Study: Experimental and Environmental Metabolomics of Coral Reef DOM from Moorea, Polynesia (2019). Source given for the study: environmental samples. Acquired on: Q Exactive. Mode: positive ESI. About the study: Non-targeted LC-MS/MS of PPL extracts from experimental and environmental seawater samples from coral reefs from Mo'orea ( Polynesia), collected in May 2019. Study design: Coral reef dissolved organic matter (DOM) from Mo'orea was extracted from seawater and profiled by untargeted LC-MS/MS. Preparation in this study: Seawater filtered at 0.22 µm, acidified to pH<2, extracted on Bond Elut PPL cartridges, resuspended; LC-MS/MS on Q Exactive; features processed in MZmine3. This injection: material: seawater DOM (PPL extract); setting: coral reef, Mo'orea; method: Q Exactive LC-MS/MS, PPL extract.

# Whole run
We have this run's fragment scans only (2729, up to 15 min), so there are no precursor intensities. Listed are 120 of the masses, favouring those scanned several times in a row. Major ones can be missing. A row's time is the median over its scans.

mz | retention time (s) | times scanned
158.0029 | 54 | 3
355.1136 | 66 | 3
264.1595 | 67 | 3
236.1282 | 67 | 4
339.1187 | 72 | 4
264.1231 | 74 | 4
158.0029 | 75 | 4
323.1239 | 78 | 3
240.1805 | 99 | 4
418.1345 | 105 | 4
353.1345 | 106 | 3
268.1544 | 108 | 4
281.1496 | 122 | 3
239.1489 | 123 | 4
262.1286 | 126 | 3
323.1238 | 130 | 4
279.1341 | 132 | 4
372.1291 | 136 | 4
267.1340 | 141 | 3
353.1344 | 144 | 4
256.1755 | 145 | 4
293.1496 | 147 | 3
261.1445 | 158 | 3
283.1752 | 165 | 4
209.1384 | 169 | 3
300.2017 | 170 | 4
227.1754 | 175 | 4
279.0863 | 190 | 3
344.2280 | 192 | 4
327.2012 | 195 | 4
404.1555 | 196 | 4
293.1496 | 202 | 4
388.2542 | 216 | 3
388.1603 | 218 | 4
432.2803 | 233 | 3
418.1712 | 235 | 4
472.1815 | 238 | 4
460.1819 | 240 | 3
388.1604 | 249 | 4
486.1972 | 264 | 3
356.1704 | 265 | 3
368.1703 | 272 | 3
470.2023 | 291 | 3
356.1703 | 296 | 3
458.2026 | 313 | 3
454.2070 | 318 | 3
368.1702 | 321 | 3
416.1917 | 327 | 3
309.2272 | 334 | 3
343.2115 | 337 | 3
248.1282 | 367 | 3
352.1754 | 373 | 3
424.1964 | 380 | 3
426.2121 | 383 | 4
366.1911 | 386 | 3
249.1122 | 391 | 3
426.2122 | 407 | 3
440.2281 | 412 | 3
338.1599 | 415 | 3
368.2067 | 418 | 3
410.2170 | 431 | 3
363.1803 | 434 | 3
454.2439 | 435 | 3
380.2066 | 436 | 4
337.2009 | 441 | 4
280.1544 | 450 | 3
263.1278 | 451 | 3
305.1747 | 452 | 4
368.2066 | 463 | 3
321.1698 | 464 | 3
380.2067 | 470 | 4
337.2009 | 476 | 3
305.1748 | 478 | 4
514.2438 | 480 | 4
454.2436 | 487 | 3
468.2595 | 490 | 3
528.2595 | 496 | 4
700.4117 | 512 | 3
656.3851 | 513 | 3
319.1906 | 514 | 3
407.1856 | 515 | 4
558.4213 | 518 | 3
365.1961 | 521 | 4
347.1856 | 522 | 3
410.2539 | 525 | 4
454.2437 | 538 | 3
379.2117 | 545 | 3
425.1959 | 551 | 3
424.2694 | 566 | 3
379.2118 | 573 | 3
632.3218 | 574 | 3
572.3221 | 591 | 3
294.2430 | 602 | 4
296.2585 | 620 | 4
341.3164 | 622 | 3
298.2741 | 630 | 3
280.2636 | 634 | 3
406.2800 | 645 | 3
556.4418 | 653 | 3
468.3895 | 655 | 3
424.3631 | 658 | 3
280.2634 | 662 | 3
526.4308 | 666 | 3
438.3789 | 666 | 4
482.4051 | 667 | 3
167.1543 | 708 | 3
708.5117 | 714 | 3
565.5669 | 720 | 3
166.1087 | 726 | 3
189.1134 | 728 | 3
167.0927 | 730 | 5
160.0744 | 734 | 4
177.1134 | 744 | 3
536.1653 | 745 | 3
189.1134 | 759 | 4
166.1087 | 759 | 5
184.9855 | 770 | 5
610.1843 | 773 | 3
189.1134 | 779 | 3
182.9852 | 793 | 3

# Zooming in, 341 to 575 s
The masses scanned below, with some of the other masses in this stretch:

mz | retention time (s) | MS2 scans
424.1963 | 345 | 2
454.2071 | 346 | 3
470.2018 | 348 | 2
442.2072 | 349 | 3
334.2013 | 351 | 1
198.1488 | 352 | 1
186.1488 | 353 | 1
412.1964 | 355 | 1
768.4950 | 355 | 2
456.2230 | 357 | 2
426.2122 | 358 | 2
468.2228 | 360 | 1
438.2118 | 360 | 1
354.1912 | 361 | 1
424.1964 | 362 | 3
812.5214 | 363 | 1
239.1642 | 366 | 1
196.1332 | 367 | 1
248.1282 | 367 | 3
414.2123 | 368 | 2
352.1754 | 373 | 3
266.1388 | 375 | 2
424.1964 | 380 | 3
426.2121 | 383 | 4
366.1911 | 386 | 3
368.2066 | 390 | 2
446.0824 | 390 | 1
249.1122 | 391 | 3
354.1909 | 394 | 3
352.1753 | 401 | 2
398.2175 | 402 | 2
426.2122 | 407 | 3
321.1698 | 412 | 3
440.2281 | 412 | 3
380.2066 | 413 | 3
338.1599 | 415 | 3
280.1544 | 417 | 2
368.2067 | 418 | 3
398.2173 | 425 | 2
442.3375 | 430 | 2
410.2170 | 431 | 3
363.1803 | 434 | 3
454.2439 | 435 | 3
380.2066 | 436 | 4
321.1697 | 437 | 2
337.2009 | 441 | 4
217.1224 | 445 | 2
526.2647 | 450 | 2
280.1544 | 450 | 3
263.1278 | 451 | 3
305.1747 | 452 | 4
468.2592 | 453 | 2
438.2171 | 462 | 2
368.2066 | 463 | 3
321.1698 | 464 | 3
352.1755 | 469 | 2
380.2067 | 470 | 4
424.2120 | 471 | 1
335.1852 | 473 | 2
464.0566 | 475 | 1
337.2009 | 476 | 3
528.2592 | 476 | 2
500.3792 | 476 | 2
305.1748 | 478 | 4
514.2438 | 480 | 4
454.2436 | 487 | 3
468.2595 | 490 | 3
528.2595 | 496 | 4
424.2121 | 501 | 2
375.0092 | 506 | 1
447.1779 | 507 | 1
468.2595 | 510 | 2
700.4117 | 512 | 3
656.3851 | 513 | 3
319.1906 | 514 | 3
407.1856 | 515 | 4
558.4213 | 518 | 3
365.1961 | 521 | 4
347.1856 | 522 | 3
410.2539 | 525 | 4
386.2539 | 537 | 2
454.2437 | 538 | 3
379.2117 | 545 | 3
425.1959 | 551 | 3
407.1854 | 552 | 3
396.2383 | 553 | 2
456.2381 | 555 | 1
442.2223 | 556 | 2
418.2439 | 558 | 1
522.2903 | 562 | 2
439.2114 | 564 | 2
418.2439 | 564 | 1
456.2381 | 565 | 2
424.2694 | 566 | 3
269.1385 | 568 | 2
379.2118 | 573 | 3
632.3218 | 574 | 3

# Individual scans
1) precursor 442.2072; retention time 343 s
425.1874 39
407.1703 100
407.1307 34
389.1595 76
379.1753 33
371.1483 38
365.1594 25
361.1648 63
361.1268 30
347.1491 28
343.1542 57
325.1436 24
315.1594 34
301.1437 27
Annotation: Likely formula C21H28O9 ([M+NH4]+, ion C21H32NO9+). (p = 0.97).
Assigned peaks:
- 301.1437: C18H21O4+
- 315.1594: C19H23O4+
- 325.1436: C20H21O4+
- 343.1542: C20H23O5+
- 347.1491: C19H23O6+
- 361.1648: C20H25O6+
- 365.1594: C19H25O7+ (loss of C2H7NO2)
- 371.1483: C21H23O6+
- 379.1753: C20H27O7+ (loss of CH5NO2)
- 389.1595: C21H25O7+ (loss of 2 H2O + NH3)
- 407.1703: C21H27O8+ (loss of H2O + NH3)

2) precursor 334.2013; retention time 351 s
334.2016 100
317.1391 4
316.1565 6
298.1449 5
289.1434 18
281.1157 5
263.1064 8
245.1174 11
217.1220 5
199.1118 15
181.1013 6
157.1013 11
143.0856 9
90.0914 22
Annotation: Best ion formula, uncertain: C19H28NO4+. (p = 0.90).
Assigned peaks:
- 90.0914: C4H12NO+
- 143.0856: C11H11+
- 157.1013: C12H13+
- 181.1013: C14H13+
- 199.1118: C14H15O+
- 217.1220: C14H17O2+
- 245.1174: C15H17O3+ (loss of C4H11NO)
- 289.1434: C17H21O4+ (loss of C2H7N)
- 334.2016: C19H28NO4+ (precursor)

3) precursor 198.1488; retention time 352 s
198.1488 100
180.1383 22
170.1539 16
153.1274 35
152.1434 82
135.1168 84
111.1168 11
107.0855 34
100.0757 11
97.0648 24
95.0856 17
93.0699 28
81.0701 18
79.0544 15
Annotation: The ion is C11H20NO2+. (p = 1.00).
Assigned peaks:
- 79.0544: C6H7+
- 81.0701: C6H9+
- 93.0699: C7H9+
- 95.0856: C7H11+
- 97.0648: C6H9O+
- 100.0757: C5H10NO+ (loss of C6H10O)
- 107.0855: C8H11+ (loss of C3H9NO2)
- 111.1168: C8H15+ (loss of C3H5NO2)
- 135.1168: C10H15+ (loss of CH5NO2)
- 152.1434: C10H18N+ (loss of CH2O2)
- 153.1274: C10H17O+ (loss of CH3NO)
- 170.1539: C10H20NO+ (loss of CO)
- 180.1383: C11H18NO+ (loss of H2O)
- 198.1488: C11H20NO2+ (precursor)

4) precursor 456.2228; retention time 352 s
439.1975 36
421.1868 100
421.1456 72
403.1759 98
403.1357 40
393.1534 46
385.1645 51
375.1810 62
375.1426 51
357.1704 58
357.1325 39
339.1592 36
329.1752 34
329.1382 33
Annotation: Likely formula C22H30O9 ([M+NH4]+, ion C22H34NO9+). (p = 0.95).
Assigned peaks:
- 329.1382: C19H21O5+
- 329.1752: C20H25O4+
- 339.1592: C21H23O4+
- 357.1325: C20H21O6+
- 357.1704: C21H25O5+
- 375.1810: C21H27O6+
- 385.1645: C22H25O6+
- 403.1759: C22H27O7+ (loss of 2 H2O + NH3)
- 421.1868: C22H29O8+ (loss of H2O + NH3)
- 439.1975: C22H31O9+ (loss of NH3)

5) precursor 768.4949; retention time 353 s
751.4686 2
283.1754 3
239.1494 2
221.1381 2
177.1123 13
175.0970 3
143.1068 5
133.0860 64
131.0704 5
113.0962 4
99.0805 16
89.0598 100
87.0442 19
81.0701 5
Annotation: Likely formula C34H70O17 ([M+NH4]+, ion C34H74NO17+). (p = 0.92). Likely class: Organooxygen compounds.
Assigned peaks:
- 81.0701: C6H9+
- 87.0442: C4H7O2+
- 89.0598: C4H9O2+
- 99.0805: C6H11O+
- 131.0704: C6H11O3+
- 133.0860: C6H13O3+
- 143.1068: C8H15O2+
- 177.1123: C8H17O4+
Candidates for C34H70O17 [M+NH4]+, with the chance of each:
- 0.07 CCC(CO)(COCCOCCOCCOCCOCCOCCOCCO)COCCOCCOCCOCCOCCOCCOCCO (in silico)
- 0.04 CCC(COCCOCCOCCOCCO)(COCCOCCOCCOCCOCCO)COCCOCCOCCOCCOCCO (in silico)
- 0.89 something else

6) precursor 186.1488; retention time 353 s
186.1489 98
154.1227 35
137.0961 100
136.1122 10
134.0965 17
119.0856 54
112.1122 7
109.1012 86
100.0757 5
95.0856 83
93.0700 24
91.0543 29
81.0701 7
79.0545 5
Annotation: The ion is C10H20NO2+. (p = 1.00).
Assigned peaks:
- 79.0545: C6H7+
- 81.0701: C6H9+
- 91.0543: C7H7+
- 93.0700: C7H9+
- 95.0856: C7H11+ (loss of C3H9NO2)
- 100.0757: C5H10NO+ (loss of C5H10O)
- 109.1012: C8H13+ (loss of C2H7NO2)
- 112.1122: C7H14N+ (loss of C3H6O2)
- 119.0856: C9H11+
- 134.0965: C9H12N+
- 136.1122: C9H14N+
- 137.0961: C9H13O+
- 154.1227: C9H16NO+ (loss of CH4O)
- 186.1489: C10H20NO2+ (precursor)

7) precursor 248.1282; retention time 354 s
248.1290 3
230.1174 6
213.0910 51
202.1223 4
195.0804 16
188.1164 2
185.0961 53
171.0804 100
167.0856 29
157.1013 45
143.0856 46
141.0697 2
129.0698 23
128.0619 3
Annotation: The ion is C14H18NO3+. (p = 1.00).
Assigned peaks:
- 129.0698: C10H9+
- 143.0856: C11H11+
- 157.1013: C12H13+ (loss of C2H5NO3)
- 167.0856: C13H11+
- 171.0804: C12H11O+ (loss of C2H7NO2)
- 185.0961: C13H13O+ (loss of CH5NO2)
- 195.0804: C14H11O+ (loss of 2 H2O + NH3)
- 213.0910: C14H13O2+ (loss of H2O + NH3)
- 230.1174: C14H16NO2+ (loss of H2O)
- 248.1290: C14H18NO3+ (precursor)

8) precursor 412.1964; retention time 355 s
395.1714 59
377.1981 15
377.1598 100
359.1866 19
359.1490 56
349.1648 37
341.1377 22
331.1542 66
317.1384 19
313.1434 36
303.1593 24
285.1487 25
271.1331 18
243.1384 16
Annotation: Likely formula C20H26O8 ([M+NH4]+, ion C20H30NO8+). (p = 0.99).
Assigned peaks:
- 243.1384: C16H19O2+
- 271.1331: C17H19O3+
- 285.1487: C18H21O3+
- 303.1593: C18H23O4+
- 313.1434: C19H21O4+
- 317.1384: C18H21O5+
- 331.1542: C19H23O5+
- 341.1377: C20H21O5+
- 349.1648: C19H25O6+ (loss of CH5NO2)
- 359.1490: C20H23O6+ (loss of 2 H2O + NH3)
- 377.1598: C20H25O7+ (loss of H2O + NH3)
- 395.1714: C20H27O8+ (loss of NH3)

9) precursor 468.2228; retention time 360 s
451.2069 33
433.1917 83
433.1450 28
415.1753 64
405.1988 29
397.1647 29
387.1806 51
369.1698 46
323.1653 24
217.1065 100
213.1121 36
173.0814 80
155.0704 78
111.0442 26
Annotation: The ion is C23H34NO9+. (p = 0.95).
Assigned peaks:
- 111.0442: C6H7O2+
- 155.0704: C8H11O3+
- 173.0814: C8H13O4+
- 213.1121: C11H17O4+
- 217.1065: C10H17O5+
- 323.1653: C21H23O3+
- 369.1698: C22H25O5+
- 387.1806: C22H27O6+
- 397.1647: C23H25O6+
- 405.1988: C18H31NO9+•
- 415.1753: C23H27O7+ (loss of 2 H2O + NH3)

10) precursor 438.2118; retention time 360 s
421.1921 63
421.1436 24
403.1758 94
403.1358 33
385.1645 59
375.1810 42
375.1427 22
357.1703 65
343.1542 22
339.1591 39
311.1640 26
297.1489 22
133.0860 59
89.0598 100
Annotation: Likely formula C22H28O8 ([M+NH4]+, ion C22H32NO8+). (p = 0.93).
Assigned peaks:
- 89.0598: C4H9O2+
- 133.0860: C6H13O3+
- 297.1489: C19H21O3+
- 311.1640: C20H23O3+
- 339.1591: C21H23O4+
- 343.1542: C20H23O5+
- 357.1703: C21H25O5+
- 375.1810: C21H27O6+ (loss of CH5NO2)
- 385.1645: C22H25O6+ (loss of 2 H2O + NH3)
- 403.1758: C22H27O7+ (loss of H2O + NH3)

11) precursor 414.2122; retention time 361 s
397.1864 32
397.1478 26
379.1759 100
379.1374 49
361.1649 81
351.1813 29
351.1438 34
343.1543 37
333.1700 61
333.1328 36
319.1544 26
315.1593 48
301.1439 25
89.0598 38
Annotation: Likely formula C20H28O8 ([M+NH4]+, ion C20H32NO8+). (p = 0.94).
Assigned peaks:
- 89.0598: C4H9O2+
- 301.1439: C18H21O4+
- 315.1593: C19H23O4+
- 319.1544: C18H23O5+
- 333.1328: C18H21O6+
- 333.1700: C19H25O5+
- 343.1543: C20H23O5+
- 351.1438: C18H23O7+
- 351.1813: C19H27O6+ (loss of CH5NO2)
- 361.1649: C20H25O6+ (loss of 2 H2O + NH3)
- 379.1759: C20H27O7+ (loss of H2O + NH3)
- 397.1864: C20H29O8+ (loss of NH3)

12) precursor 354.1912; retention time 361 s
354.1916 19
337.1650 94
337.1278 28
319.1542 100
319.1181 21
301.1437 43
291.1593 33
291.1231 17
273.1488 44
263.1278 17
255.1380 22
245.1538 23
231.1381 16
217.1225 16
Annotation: Likely formula C18H24O6 ([M+NH4]+, ion C18H28NO6+). (p = 1.00).
Assigned peaks:
- 217.1225: C14H17O2+
- 231.1381: C15H19O2+
- 245.1538: C16H21O2+
- 255.1380: C17H19O2+
- 263.1278: C15H19O4+ (loss of C3H9NO2)
- 273.1488: C17H21O3+
- 291.1231: C16H19O5+
- 291.1593: C17H23O4+ (loss of CH5NO2)
- 301.1437: C18H21O4+ (loss of 2 H2O + NH3)
- 319.1542: C18H23O5+ (loss of H2O + NH3)
- 337.1650: C18H25O6+ (loss of NH3)
- 354.1916: C18H28NO6+ (precursor)

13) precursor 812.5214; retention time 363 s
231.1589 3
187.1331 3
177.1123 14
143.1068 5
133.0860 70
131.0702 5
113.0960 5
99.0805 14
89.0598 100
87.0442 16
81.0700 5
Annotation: Likely formula C36H74O18 ([M+NH4]+, ion C36H78NO18+). (p = 0.91). Likely class: Organooxygen compounds.
Assigned peaks:
- 81.0700: C6H9+
- 87.0442: C4H7O2+
- 89.0598: C4H9O2+
- 99.0805: C6H11O+
- 113.0960: C7H13O+
- 131.0702: C6H11O3+
- 133.0860: C6H13O3+
- 143.1068: C8H15O2+
- 177.1123: C8H17O4+

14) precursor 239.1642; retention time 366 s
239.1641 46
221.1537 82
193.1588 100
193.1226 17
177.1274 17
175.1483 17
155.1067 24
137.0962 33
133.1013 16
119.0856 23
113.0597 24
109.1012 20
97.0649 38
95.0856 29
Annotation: The ion is C14H23O3+. Possibly formed in the source. (p = 1.00).
Assigned peaks:
- 95.0856: C7H11+
- 97.0649: C6H9O+
- 109.1012: C8H13+
- 113.0597: C6H9O2+
- 119.0856: C9H11+
- 133.1013: C10H13+
- 137.0962: C9H13O+
- 155.1067: C9H15O2+ (loss of C5H8O)
- 175.1483: C13H19+ (loss of CH2O2 + H2O)
- 177.1274: C12H17O+ (loss of C2H6O2)
- 193.1226: C12H17O2+ (loss of C2H6O)
- 193.1588: C13H21O+ (loss of CH2O2)
- 221.1537: C14H21O2+ (loss of H2O)
- 239.1641: C14H23O3+ (precursor)

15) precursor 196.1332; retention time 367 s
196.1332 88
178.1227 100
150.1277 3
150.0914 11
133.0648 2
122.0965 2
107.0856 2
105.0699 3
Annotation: The ion is C11H18NO2+. (p = 1.00).
Assigned peaks:
- 150.0914: C9H12NO+ (loss of C2H6O)
- 178.1227: C11H16NO+ (loss of H2O)
- 196.1332: C11H18NO2+ (precursor)

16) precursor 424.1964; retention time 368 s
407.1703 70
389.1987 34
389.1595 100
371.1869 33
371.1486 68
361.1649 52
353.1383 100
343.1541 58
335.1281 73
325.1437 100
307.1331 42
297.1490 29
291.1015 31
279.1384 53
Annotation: Likely formula C21H26O8 ([M+NH4]+, ion C21H30NO8+). (p = 0.95).
Assigned peaks:
- 279.1384: C19H19O2+
- 291.1015: C19H15O3+
- 297.1490: C19H21O3+
- 307.1331: C20H19O3+
- 325.1437: C20H21O4+
- 335.1281: C21H19O4+
- 343.1541: C20H23O5+
- 353.1383: C21H21O5+
- 361.1649: C20H25O6+ (loss of CH5NO2)
- 371.1486: C21H23O6+ (loss of 2 H2O + NH3)
- 389.1595: C21H25O7+ (loss of H2O + NH3)
- 407.1703: C21H27O8+ (loss of NH3)

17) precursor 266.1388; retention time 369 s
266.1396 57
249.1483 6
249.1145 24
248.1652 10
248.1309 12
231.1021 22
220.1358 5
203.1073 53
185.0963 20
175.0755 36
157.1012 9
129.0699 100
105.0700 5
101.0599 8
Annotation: The ion is C14H20NO4+. (p = 1.00).
Assigned peaks:
- 101.0599: C5H9O2+
- 105.0700: C8H9+
- 129.0699: C10H9+
- 157.1012: C12H13+
- 175.0755: C11H11O2+ (loss of C3H9NO2)
- 185.0963: C13H13O+
- 203.1073: C13H15O2+ (loss of CH5NO2)
- 231.1021: C14H15O3+ (loss of H2O + NH3)
- 266.1396: C14H20NO4+ (precursor)

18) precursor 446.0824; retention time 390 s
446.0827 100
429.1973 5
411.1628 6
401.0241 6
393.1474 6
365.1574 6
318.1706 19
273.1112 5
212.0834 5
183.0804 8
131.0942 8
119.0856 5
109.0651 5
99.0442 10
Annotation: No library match. No formula scored well. Neutral losses: C2H7N to 401.0241. Low-mass fragments fit 119.0856 C9H11+, 109.0651 C7H9O+, 99.0442 C5H7O2+.

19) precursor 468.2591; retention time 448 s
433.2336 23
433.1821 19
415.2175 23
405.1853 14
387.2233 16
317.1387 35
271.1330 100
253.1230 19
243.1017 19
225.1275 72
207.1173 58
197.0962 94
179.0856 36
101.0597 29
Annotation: Best ion formula, uncertain: C24H38NO8+. (p = 0.56).
Assigned peaks:
- 101.0597: C5H9O2+
- 179.0856: C14H11+
- 197.0962: C14H13O+
- 207.1173: C16H15+
- 225.1275: C16H17O+
- 243.1017: C15H15O3+
- 253.1230: C17H17O2+

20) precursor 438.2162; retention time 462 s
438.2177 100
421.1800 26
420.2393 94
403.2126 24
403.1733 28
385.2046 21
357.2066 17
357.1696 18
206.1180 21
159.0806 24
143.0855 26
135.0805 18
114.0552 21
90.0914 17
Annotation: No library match. No formula scored well. Low-mass fragments fit 143.0855 C11H11+, 135.0805 C9H11O+, 114.0552 C5H8NO2+, 90.0914 C4H12NO+.

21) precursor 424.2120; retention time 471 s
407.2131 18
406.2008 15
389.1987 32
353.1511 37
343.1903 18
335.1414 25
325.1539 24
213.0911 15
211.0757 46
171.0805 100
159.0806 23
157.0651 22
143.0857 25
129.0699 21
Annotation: Likely formula C25H29NO5 ([M+H]+, ion C25H30NO5+). (p = 0.81).
Assigned peaks:
- 129.0699: C10H9+
- 143.0857: C11H11+
- 157.0651: C11H9O+
- 159.0806: C11H11O+
- 171.0805: C12H11O+
- 211.0757: C14H11O2+
- 213.0911: C14H13O2+
- 343.1903: C21H27O4+ (loss of C4H3NO)
- 389.1987: C25H27NO3+•
- 406.2008: C25H28NO4+ (loss of H2O)

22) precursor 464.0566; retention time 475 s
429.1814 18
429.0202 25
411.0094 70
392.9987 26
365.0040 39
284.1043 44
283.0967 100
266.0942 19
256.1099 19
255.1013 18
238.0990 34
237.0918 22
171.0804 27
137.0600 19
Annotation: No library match. Tentative formulas, best first: C14H20NNaO13P+ 0.15. Neutral losses: H2O + NH3 to 429.0202. Low-mass fragments fit 137.0600 C8H9O2+.

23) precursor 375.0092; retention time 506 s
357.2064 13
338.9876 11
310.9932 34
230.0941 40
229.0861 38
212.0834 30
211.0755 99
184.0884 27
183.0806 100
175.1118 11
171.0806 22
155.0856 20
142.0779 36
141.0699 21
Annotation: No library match. No formula scored well. Neutral losses: 2 H2O to 338.9876, CH2O2 + H2O to 310.9932. Low-mass fragments fit 155.0856 C12H11+, 141.0699 C11H9+.

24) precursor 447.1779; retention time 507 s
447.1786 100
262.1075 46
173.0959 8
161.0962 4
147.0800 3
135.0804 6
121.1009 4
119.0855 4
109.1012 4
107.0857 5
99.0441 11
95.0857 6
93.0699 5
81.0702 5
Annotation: The ion is C25H28NaO6+. Another ion of the same compound would help confirm this.

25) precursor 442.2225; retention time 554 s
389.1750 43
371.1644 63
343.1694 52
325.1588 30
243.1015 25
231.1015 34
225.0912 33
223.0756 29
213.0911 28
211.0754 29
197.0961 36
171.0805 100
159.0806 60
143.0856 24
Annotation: The ion is C25H32NO6+. (p = 0.98).
Assigned peaks:
- 143.0856: C11H11+
- 159.0806: C11H11O+
- 171.0805: C12H11O+
- 197.0961: C14H13O+
- 211.0754: C14H11O2+
- 213.0911: C14H13O2+
- 223.0756: C15H11O2+
- 225.0912: C15H13O2+
- 231.1015: C14H15O3+
- 243.1015: C15H15O3+
- 325.1588: C24H21O+
- 343.1694: C24H23O2+
- 371.1644: C25H23O3+
- 389.1750: C25H25O4+ (loss of 2 H2O + NH3)

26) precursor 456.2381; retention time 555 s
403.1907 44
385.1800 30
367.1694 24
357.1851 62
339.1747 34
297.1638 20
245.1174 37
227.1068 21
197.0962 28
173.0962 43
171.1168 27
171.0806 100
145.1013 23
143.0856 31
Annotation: The ion is C26H34NO6+. (p = 0.91).
Assigned peaks:
- 143.0856: C11H11+
- 145.1013: C11H13+
- 171.0806: C12H11O+
- 171.1168: C13H15+
- 173.0962: C12H13O+
- 197.0962: C14H13O+
- 227.1068: C15H15O2+
- 245.1174: C15H17O3+
- 297.1638: C23H21+
- 339.1747: C25H23O+
- 357.1851: C25H25O2+
- 367.1694: C26H23O2+
- 385.1800: C26H25O3+
- 403.1907: C26H27O4+ (loss of 2 H2O + NH3)

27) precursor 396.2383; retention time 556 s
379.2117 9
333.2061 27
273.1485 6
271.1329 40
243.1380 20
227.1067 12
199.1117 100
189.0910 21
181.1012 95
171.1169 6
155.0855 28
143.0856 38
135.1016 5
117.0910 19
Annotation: Likely formula C21H30O6 ([M+NH4]+, ion C21H34NO6+). (p = 0.96).
Assigned peaks:
- 117.0910: C6H13O2+
- 135.1016: C6H15O3+
- 143.0856: C11H11+
- 155.0855: C12H11+
- 171.1169: C13H15+
- 181.1012: C14H13+
- 189.0910: C12H13O2+
- 199.1117: C14H15O+
- 333.2061: C20H29O4+ (loss of CH5NO2)
- 379.2117: C21H31O6+ (loss of NH3)

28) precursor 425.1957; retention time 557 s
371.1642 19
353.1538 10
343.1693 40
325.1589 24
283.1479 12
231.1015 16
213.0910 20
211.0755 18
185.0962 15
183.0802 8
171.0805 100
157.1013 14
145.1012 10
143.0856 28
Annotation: The ion is C25H29O6+. (p = 0.99).
Assigned peaks:
- 143.0856: C11H11+
- 145.1012: C11H13+
- 157.1013: C12H13+
- 171.0805: C12H11O+
- 183.0802: C13H11O+
- 185.0962: C13H13O+
- 211.0755: C14H11O2+
- 213.0910: C14H13O2+
- 231.1015: C14H15O3+
- 283.1479: C22H19+
- 325.1589: C24H21O+
- 343.1693: C24H23O2+
- 353.1538: C25H21O2+
- 371.1642: C25H23O3+ (loss of 3 H2O)

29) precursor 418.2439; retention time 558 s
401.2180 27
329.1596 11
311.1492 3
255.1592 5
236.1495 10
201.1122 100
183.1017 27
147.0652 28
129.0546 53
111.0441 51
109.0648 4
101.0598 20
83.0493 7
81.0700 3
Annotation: The ion is C20H36NO8+. (p = 1.00).
Assigned peaks:
- 83.0493: C5H7O+
- 101.0598: C5H9O2+
- 111.0441: C6H7O2+
- 129.0546: C6H9O3+
- 147.0652: C6H11O4+
- 183.1017: C10H15O3+
- 201.1122: C10H17O4+
- 236.1495: C10H22NO5+
- 255.1592: C14H23O4+
- 329.1596: C16H25O7+ (loss of C4H11NO)
- 401.2180: C20H33O8+ (loss of NH3)

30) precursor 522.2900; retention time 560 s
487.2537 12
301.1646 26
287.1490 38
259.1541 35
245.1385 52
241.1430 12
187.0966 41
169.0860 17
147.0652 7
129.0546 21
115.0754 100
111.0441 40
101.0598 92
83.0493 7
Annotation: Likely formula C24H40O11 ([M+NH4]+, ion C24H44NO11+). (p = 0.91).
Assigned peaks:
- 83.0493: C5H7O+
- 101.0598: C5H9O2+
- 111.0441: C6H7O2+
- 115.0754: C6H11O2+
- 129.0546: C6H9O3+
- 147.0652: C6H11O4+
- 169.0860: C9H13O3+
- 187.0966: C9H15O4+
- 241.1430: C13H21O4+
- 245.1385: C12H21O5+
- 259.1541: C13H23O5+
- 287.1490: C14H23O6+
- 301.1646: C15H25O6+
- 487.2537: C24H39O10+ (loss of H2O + NH3)

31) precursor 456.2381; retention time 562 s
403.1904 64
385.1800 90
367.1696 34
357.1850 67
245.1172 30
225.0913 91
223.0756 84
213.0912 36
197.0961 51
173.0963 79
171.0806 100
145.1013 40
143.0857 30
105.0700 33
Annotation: Likely formula C26H30O6 ([M+NH4]+, ion C26H34NO6+). (p = 0.98).
Assigned peaks:
- 105.0700: C8H9+
- 143.0857: C11H11+
- 145.1013: C11H13+
- 171.0806: C12H11O+
- 173.0963: C12H13O+
- 197.0961: C14H13O+
- 213.0912: C14H13O2+
- 223.0756: C15H11O2+
- 225.0913: C15H13O2+
- 245.1172: C15H17O3+
- 357.1850: C25H25O2+
- 367.1696: C26H23O2+
- 385.1800: C26H25O3+
- 403.1904: C26H27O4+ (loss of 2 H2O + NH3)

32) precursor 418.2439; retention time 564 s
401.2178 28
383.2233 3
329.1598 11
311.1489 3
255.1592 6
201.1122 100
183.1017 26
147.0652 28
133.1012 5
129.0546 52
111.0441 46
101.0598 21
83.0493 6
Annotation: The ion is C20H36NO8+. (p = 1.00).
Assigned peaks:
- 83.0493: C5H7O+
- 101.0598: C5H9O2+
- 111.0441: C6H7O2+
- 129.0546: C6H9O3+
- 133.1012: C10H13+
- 147.0652: C6H11O4+
- 183.1017: C10H15O3+
- 201.1122: C10H17O4+
- 255.1592: C14H23O4+
- 329.1598: C16H25O7+ (loss of C4H11NO)
- 401.2178: C20H33O8+ (loss of NH3)

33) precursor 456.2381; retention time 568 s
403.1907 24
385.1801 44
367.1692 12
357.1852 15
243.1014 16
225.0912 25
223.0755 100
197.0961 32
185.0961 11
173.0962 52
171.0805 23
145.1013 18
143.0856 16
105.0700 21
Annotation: The ion is C26H34NO6+. (p = 0.99).
Assigned peaks:
- 105.0700: C8H9+
- 143.0856: C11H11+
- 145.1013: C11H13+
- 171.0805: C12H11O+
- 173.0962: C12H13O+
- 185.0961: C13H13O+
- 197.0961: C14H13O+
- 223.0755: C15H11O2+
- 225.0912: C15H13O2+
- 243.1014: C15H15O3+
- 357.1852: C25H25O2+
- 367.1692: C26H23O2+
- 385.1801: C26H25O3+
- 403.1907: C26H27O4+ (loss of 2 H2O + NH3)

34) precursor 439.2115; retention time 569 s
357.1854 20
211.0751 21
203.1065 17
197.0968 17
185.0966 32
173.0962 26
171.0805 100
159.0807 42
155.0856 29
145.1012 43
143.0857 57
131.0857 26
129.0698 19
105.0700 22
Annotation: The ion is C26H31O6+. (p = 0.99).
Assigned peaks:
- 105.0700: C8H9+
- 129.0698: C10H9+
- 131.0857: C10H11+
- 143.0857: C11H11+
- 145.1012: C11H13+
- 155.0856: C12H11+
- 159.0807: C11H11O+
- 171.0805: C12H11O+
- 173.0962: C12H13O+
- 185.0966: C13H13O+
- 197.0968: C14H13O+
- 203.1065: C13H15O2+
- 211.0751: C14H11O2+
- 357.1854: C25H25O2+

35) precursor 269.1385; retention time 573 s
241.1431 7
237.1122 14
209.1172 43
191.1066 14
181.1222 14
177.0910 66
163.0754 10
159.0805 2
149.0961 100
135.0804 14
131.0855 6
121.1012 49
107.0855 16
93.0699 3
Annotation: The ion is C14H21O5+. (p = 1.00).
Assigned peaks:
- 107.0855: C8H11+
- 121.1012: C9H13+
- 131.0855: C10H11+
- 135.0804: C9H11O+
- 149.0961: C10H13O+
- 163.0754: C10H11O2+
- 177.0910: C11H13O2+ (loss of C3H8O3)
- 181.1222: C11H17O2+ (loss of C3H4O3)
- 191.1066: C12H15O2+ (loss of C2H6O3)
- 209.1172: C12H17O3+ (loss of C2H4O2)
- 237.1122: C13H17O4+ (loss of CH4O)
- 241.1431: C13H21O4+ (loss of CO)

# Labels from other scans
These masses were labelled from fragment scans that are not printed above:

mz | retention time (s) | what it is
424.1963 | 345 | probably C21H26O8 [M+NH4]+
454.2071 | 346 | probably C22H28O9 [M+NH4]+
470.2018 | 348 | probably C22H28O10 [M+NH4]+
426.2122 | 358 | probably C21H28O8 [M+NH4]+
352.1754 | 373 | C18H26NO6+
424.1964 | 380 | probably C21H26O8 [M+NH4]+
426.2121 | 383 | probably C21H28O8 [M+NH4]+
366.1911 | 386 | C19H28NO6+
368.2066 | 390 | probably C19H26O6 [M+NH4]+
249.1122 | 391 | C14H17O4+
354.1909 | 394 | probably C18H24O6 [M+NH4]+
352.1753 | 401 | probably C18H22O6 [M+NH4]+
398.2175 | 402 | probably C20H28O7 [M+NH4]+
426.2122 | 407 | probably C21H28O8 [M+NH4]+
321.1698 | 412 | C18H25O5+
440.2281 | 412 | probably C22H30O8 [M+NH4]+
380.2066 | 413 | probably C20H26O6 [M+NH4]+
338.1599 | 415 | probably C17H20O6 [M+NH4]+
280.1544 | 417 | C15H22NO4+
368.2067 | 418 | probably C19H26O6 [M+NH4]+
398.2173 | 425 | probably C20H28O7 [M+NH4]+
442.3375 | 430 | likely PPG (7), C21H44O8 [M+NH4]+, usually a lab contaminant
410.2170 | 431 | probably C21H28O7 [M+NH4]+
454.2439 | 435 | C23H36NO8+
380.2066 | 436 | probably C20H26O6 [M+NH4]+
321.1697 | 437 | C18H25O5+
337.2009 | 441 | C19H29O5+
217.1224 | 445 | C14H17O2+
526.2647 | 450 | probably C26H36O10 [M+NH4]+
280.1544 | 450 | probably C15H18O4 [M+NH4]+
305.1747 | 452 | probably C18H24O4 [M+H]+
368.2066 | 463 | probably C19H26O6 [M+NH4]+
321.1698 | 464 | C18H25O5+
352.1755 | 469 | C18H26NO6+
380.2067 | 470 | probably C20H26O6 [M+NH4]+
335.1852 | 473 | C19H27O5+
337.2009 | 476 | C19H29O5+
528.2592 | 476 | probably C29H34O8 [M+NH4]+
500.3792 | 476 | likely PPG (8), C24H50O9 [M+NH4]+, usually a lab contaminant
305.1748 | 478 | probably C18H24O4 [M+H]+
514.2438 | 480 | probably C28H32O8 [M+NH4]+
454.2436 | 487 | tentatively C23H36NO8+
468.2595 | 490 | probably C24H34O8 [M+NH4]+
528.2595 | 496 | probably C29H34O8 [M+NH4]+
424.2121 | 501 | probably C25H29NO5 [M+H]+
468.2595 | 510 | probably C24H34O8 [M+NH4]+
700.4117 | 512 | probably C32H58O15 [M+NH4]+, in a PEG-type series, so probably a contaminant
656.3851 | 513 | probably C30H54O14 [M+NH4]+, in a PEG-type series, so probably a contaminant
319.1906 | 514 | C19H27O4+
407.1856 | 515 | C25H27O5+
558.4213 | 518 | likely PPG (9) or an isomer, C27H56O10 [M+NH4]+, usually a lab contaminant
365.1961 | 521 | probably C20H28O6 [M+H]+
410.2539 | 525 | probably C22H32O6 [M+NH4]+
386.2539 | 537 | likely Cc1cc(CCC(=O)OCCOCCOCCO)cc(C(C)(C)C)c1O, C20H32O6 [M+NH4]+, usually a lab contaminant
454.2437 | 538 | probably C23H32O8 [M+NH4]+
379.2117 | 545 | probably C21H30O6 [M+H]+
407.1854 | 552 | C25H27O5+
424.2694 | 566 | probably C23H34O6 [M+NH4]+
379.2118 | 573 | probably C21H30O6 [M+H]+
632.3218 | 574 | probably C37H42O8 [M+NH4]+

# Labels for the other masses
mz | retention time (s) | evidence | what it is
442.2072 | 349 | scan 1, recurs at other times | probably C21H28O9 [M+NH4]+ (perhaps background, or a peak's tail)
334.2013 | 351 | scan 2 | tentatively C19H28NO4+
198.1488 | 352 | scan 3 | C11H20NO2+
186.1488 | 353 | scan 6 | C10H20NO2+
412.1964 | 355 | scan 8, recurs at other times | probably C20H26O8 [M+NH4]+ (perhaps background, or a peak's tail)
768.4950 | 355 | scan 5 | probably C34H70O17 [M+NH4]+, in a PEG-type series, so probably a contaminant
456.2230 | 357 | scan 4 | probably C22H30O9 [M+NH4]+
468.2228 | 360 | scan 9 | C23H34NO9+
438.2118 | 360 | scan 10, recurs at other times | probably C22H28O8 [M+NH4]+ (perhaps background, or a peak's tail)
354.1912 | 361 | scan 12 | probably C18H24O6 [M+NH4]+
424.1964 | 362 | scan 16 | probably C21H26O8 [M+NH4]+
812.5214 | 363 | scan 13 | probably C36H74O18 [M+NH4]+, in a PEG-type series, so probably a contaminant
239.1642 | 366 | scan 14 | C14H23O3+
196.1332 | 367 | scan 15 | C11H18NO2+
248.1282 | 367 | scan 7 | C14H18NO3+
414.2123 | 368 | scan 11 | probably C20H28O8 [M+NH4]+
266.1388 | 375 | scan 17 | C14H20NO4+
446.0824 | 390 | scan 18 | unknown
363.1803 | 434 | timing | probably [M+H]+ of the molecule that gives 380.2066 (C20H26O6)
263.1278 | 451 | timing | probably [M+H]+ of the molecule that gives 280.1544 (C15H18O4)
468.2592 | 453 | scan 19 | tentatively C24H38NO8+
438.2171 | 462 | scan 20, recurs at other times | unknown (perhaps background, or a peak's tail)
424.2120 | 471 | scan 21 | probably C25H29NO5 [M+H]+
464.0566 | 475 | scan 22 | unknown
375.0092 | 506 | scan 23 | unknown
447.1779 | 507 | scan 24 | probably C25H28NaO6+
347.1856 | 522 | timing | probably [M+H-H2O]+ of the molecule that gives 365.1961 (C20H28O6)
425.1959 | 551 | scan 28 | C25H29O6+
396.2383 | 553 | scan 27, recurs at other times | probably C21H30O6 [M+NH4]+ (perhaps background, or a peak's tail)
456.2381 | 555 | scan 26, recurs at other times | C26H34NO6+ (perhaps background, or a peak's tail)
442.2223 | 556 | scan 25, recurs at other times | C25H32NO6+ (perhaps background, or a peak's tail)
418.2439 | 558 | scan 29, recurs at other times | C20H36NO8+ (perhaps background, or a peak's tail)
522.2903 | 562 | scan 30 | probably C24H40O11 [M+NH4]+
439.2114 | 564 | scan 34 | C26H31O6+
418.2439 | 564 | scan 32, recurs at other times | C20H36NO8+ (perhaps background, or a peak's tail)
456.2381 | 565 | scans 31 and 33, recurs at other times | probably C26H30O6 [M+NH4]+ (perhaps background, or a peak's tail)
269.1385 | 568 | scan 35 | C14H21O5+

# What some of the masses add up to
- At 436 s, 2 masses probably come from one molecule, C20H26O6: 380.2066 [M+NH4]+ and 363.1803 [M+H]+.
- At 450 s, 2 masses probably come from one molecule, C15H18O4: 280.1544 [M+NH4]+ and 263.1278 [M+H]+.
- At 521 s, 2 masses probably come from one molecule, C20H28O6: 365.1961 [M+H]+ and 347.1856 [M+H-H2O]+.